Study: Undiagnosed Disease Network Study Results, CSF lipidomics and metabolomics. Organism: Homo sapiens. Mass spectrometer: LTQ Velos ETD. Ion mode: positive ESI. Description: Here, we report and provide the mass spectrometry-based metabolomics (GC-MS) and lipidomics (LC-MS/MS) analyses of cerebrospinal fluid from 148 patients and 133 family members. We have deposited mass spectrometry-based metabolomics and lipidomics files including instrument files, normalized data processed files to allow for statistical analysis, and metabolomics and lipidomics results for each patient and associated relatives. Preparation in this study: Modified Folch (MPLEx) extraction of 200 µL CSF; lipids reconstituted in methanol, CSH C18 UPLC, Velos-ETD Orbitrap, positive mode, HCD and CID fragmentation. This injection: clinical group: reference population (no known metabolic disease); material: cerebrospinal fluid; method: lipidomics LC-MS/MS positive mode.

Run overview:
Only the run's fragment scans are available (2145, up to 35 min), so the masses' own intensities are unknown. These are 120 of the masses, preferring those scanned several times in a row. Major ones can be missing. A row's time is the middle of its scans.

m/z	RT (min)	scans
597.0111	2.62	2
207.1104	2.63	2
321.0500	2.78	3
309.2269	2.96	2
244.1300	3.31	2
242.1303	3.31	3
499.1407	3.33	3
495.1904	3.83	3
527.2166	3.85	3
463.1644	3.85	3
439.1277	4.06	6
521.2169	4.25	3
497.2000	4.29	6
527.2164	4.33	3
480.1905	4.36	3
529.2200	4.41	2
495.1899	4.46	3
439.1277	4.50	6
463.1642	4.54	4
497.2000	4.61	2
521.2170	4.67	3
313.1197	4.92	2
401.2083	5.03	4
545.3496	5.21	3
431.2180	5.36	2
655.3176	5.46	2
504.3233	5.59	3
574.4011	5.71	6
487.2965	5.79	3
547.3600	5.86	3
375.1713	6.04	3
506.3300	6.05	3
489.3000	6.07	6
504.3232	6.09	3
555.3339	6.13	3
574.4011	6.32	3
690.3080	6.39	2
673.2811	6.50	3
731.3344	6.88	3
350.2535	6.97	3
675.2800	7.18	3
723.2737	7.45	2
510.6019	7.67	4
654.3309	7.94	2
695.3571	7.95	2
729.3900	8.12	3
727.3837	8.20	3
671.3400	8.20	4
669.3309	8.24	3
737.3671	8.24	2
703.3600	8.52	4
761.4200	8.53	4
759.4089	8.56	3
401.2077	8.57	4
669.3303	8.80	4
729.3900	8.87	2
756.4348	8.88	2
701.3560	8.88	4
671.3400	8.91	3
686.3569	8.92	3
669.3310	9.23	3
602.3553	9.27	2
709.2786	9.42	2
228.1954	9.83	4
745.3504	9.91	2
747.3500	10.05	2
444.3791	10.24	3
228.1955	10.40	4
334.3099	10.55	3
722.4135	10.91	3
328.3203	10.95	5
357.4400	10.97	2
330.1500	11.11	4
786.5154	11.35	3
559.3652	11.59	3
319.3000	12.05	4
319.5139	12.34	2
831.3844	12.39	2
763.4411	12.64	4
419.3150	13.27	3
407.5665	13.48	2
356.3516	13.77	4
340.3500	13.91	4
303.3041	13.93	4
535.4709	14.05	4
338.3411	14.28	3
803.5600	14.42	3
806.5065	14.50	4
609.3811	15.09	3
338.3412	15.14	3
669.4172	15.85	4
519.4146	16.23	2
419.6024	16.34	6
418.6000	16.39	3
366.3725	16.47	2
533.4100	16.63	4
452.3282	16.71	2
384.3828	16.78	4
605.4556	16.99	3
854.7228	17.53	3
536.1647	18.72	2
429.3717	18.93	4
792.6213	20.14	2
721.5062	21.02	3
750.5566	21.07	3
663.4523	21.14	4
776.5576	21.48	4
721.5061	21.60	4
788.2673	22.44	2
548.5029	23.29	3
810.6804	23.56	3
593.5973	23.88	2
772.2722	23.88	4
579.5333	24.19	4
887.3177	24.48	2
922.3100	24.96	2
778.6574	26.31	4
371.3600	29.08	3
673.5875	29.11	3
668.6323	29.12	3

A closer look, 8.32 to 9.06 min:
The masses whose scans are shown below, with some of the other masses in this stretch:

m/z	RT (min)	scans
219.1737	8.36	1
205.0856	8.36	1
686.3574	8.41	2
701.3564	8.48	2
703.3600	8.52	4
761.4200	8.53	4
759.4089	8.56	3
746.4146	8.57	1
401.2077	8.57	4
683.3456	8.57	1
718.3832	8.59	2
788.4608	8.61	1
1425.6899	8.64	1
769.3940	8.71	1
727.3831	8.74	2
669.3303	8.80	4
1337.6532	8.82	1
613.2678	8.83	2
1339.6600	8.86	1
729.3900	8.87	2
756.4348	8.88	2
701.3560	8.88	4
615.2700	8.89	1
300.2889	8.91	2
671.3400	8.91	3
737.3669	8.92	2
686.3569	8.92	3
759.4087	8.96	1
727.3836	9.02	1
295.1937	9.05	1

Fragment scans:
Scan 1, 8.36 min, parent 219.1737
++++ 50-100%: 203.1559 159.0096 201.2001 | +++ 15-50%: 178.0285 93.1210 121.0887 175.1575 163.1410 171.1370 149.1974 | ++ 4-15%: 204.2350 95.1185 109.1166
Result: Best ion formula, uncertain: C15H23O+. This scan alone may not settle the call. Some main peaks are unassigned, so the spectrum may be mixed.

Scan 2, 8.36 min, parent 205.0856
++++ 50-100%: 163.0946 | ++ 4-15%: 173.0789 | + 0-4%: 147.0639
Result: Best ion formula, uncertain: C12H13O3+. This scan alone may not settle the call. Some main peaks are unassigned, so the spectrum may be mixed.

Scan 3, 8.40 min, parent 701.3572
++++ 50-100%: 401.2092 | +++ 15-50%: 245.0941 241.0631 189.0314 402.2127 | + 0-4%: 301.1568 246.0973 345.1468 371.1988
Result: Best ion formula, uncertain: C35H59O10P2+. Estimated probability 0.75.
Peaks: 401.2092 C20H34O6P+; 245.0941 C11H18O4P+; 241.0631 C11H14O4P+; 189.0314 C7H10O4P+

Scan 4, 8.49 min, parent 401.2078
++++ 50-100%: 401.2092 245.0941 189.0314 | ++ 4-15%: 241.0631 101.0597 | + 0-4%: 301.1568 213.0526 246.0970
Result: Candidate ion formulas, none certain: C20H34O6P+ 0.65; C25H30NaO3+ 0.22. Assuming C20H34O6P+: assigned product ions: 245.0941 C11H18O4P+, 241.0631 C11H14O4P+, 189.0314 C7H10O4P+, 101.0597 C5H9O2+. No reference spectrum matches.

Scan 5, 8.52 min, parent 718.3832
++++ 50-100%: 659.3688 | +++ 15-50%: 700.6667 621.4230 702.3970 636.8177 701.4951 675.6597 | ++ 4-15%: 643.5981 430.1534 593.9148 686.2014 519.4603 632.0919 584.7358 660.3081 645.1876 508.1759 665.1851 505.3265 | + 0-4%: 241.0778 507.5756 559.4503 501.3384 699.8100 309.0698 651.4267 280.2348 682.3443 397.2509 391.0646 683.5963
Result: Best ion formula, uncertain: C35H62NO10P2+. Another ion of the same compound would help confirm this.

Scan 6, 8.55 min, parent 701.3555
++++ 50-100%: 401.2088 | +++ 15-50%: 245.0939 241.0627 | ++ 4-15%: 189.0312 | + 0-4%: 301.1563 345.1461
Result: Best ion formula, uncertain: C35H59O10P2+. Estimated probability 0.75.
Peaks: 401.2088 C20H34O6P+; 245.0939 C11H18O4P+; 241.0627 C11H14O4P+; 189.0312 C7H10O4P+

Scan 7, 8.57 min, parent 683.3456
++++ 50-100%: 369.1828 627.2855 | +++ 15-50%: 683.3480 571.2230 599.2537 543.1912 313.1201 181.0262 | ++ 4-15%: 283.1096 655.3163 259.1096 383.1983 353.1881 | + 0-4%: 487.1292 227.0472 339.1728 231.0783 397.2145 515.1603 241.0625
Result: Best ion formula, uncertain: C35H57O9P2+. Another ion of the same compound would help confirm this. Estimated probability 0.73.
Peaks: 683.3480 precursor; 655.3163 C33H53O9P2+ (loss of C2H4); 627.2855 C31H49O9P2+ (loss of C4H8); 599.2537 C29H45O9P2+ (loss of C6H12); 571.2230 C27H41O9P2+ (loss of C8H16); 543.1912 C25H37O9P2+ (loss of C10H20); 383.1983 C20H32O5P+; 369.1828 C19H30O5P+; 353.1881 C19H30O4P+; 313.1201 C15H22O5P+; 283.1096 C14H20O4P+; 259.1096 C12H20O4P+; 181.0262 C5H10O5P+

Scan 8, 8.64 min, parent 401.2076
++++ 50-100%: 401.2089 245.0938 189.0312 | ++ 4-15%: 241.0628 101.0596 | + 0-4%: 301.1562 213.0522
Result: Candidate ion formulas, none certain: C20H34O6P+ 0.56; C25H30NaO3+ 0.09. Assuming C20H34O6P+: assigned product ions: 245.0938 C11H18O4P+, 241.0628 C11H14O4P+, 189.0312 C7H10O4P+, 101.0596 C5H9O2+. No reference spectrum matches.

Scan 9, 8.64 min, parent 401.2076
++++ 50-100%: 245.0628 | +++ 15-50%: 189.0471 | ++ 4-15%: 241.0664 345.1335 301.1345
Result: Best ion formula, uncertain: C22H34KO4+. Another ion of the same compound would help confirm this. Some main peaks are unassigned, so the spectrum may be mixed.

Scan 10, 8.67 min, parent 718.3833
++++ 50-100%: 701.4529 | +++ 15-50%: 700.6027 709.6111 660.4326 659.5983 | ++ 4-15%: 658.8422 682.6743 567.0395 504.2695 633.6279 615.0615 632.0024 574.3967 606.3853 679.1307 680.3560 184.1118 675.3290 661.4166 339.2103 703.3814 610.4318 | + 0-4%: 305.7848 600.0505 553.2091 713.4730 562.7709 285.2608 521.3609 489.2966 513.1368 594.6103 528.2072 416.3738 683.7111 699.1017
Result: Best ion formula, uncertain: C35H62NO10P2+. Another ion of the same compound would help confirm this. Some main peaks are unassigned, so the spectrum may be mixed.

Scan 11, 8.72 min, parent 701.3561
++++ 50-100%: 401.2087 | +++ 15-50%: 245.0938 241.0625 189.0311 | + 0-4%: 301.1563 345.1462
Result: Best ion formula, uncertain: C35H59O10P2+. Estimated probability 0.75.
Peaks: 401.2087 C20H34O6P+; 245.0938 C11H18O4P+; 241.0625 C11H14O4P+; 189.0311 C7H10O4P+

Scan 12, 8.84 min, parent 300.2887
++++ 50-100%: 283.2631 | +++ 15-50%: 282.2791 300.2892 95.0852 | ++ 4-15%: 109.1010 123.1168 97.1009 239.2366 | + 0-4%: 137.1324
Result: Likely Palmitoylethanolamide, CCCCCCCCCCCCCCCC(=O)NCCO or a close isomer (C18H37NO2, [M+H]+). Estimated probability 0.75. Likely class: Organonitrogen compounds.
Peaks: 300.2892 precursor; 283.2631 C18H35O2+ (loss of NH3); 282.2791 C18H36NO+ (loss of H2O); 239.2366 C16H31O+ (loss of C2H7NO); 123.1168 C9H15+; 109.1010 C8H13+; 97.1009 C7H13+; 95.0852 C7H11+

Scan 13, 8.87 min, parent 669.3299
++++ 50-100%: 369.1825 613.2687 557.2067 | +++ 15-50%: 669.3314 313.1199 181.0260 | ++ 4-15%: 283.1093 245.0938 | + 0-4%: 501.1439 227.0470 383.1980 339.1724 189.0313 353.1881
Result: Neutral losses: C4H8 to 613.2687. Candidate ion formulas, none certain: C41H46N2NaO5+ 0.16. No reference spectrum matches.

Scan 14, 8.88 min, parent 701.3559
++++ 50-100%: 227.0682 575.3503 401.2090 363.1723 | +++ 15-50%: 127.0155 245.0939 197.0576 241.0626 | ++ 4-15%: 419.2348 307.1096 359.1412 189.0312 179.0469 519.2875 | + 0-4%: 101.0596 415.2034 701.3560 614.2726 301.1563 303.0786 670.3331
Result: Best ion formula, uncertain: C35H59O10P2+. Estimated probability 0.56.
Peaks: 701.3560 precursor; 575.3503 C33H52O6P+ (loss of C2H7O4P); 519.2875 C29H44O6P+ (loss of C6H15O4P); 419.2348 C24H36O4P+; 401.2090 C20H34O6P+; 363.1723 C20H28O4P+; 359.1412 C20H24O4P+; 307.1096 C16H20O4P+; 245.0939 C11H18O4P+; 241.0626 C11H14O4P+; 227.0682 C7H16O6P+; 197.0576 C6H14O5P+; 189.0312 C7H10O4P+; 179.0469 C6H12O4P+; 127.0155 C2H8O4P+

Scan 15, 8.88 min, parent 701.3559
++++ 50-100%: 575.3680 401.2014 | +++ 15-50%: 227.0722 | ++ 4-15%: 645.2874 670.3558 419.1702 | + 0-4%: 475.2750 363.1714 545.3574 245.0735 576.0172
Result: Best ion formula, uncertain: C35H59O10P2+. This scan alone may not settle the call.

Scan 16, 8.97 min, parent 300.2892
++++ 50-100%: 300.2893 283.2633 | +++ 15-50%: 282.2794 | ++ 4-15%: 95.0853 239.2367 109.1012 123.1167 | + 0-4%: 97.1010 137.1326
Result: Likely Palmitoylethanolamide, CCCCCCCCCCCCCCCC(=O)NCCO or a close isomer (C18H37NO2, [M+H]+). Estimated probability 0.75. Likely class: Organonitrogen compounds.
Peaks: 300.2893 precursor; 283.2633 C18H35O2+ (loss of NH3); 282.2794 C18H36NO+ (loss of H2O); 239.2367 C16H31O+ (loss of C2H7NO); 123.1167 C9H15+; 109.1012 C8H13+; 95.0853 C7H11+

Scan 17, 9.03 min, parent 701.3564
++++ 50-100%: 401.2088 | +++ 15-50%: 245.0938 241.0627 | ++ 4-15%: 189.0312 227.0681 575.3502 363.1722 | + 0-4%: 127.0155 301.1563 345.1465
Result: Best ion formula, uncertain: C35H59O10P2+. Estimated probability 0.56.
Peaks: 575.3502 C33H52O6P+ (loss of C2H7O4P); 401.2088 C20H34O6P+; 363.1722 C20H28O4P+; 245.0938 C11H18O4P+; 241.0627 C11H14O4P+; 227.0681 C7H16O6P+; 189.0312 C7H10O4P+

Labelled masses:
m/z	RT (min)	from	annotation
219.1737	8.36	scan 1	tentatively C15H23O+ (the spectrum may be mixed)
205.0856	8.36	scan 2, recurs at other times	tentatively C12H13O3+ (the spectrum may be mixed) (perhaps background, or a peak's tail)
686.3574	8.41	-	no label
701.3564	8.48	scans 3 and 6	tentatively C35H59O10P2+
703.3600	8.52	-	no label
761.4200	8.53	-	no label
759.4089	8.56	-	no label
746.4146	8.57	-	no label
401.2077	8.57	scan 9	tentatively C22H34KO4+ (the spectrum may be mixed)
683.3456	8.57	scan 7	tentatively C35H57O9P2+
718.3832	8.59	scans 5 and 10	tentatively C35H62NO10P2+
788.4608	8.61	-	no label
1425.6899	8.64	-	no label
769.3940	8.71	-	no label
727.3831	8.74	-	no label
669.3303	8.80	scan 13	no label
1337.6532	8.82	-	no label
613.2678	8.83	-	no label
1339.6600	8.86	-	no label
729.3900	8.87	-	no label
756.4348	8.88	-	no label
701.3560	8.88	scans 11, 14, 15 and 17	tentatively C35H59O10P2+
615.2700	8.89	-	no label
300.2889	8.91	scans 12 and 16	likely Palmitoylethanolamide or an isomer, C18H37NO2 [M+H]+
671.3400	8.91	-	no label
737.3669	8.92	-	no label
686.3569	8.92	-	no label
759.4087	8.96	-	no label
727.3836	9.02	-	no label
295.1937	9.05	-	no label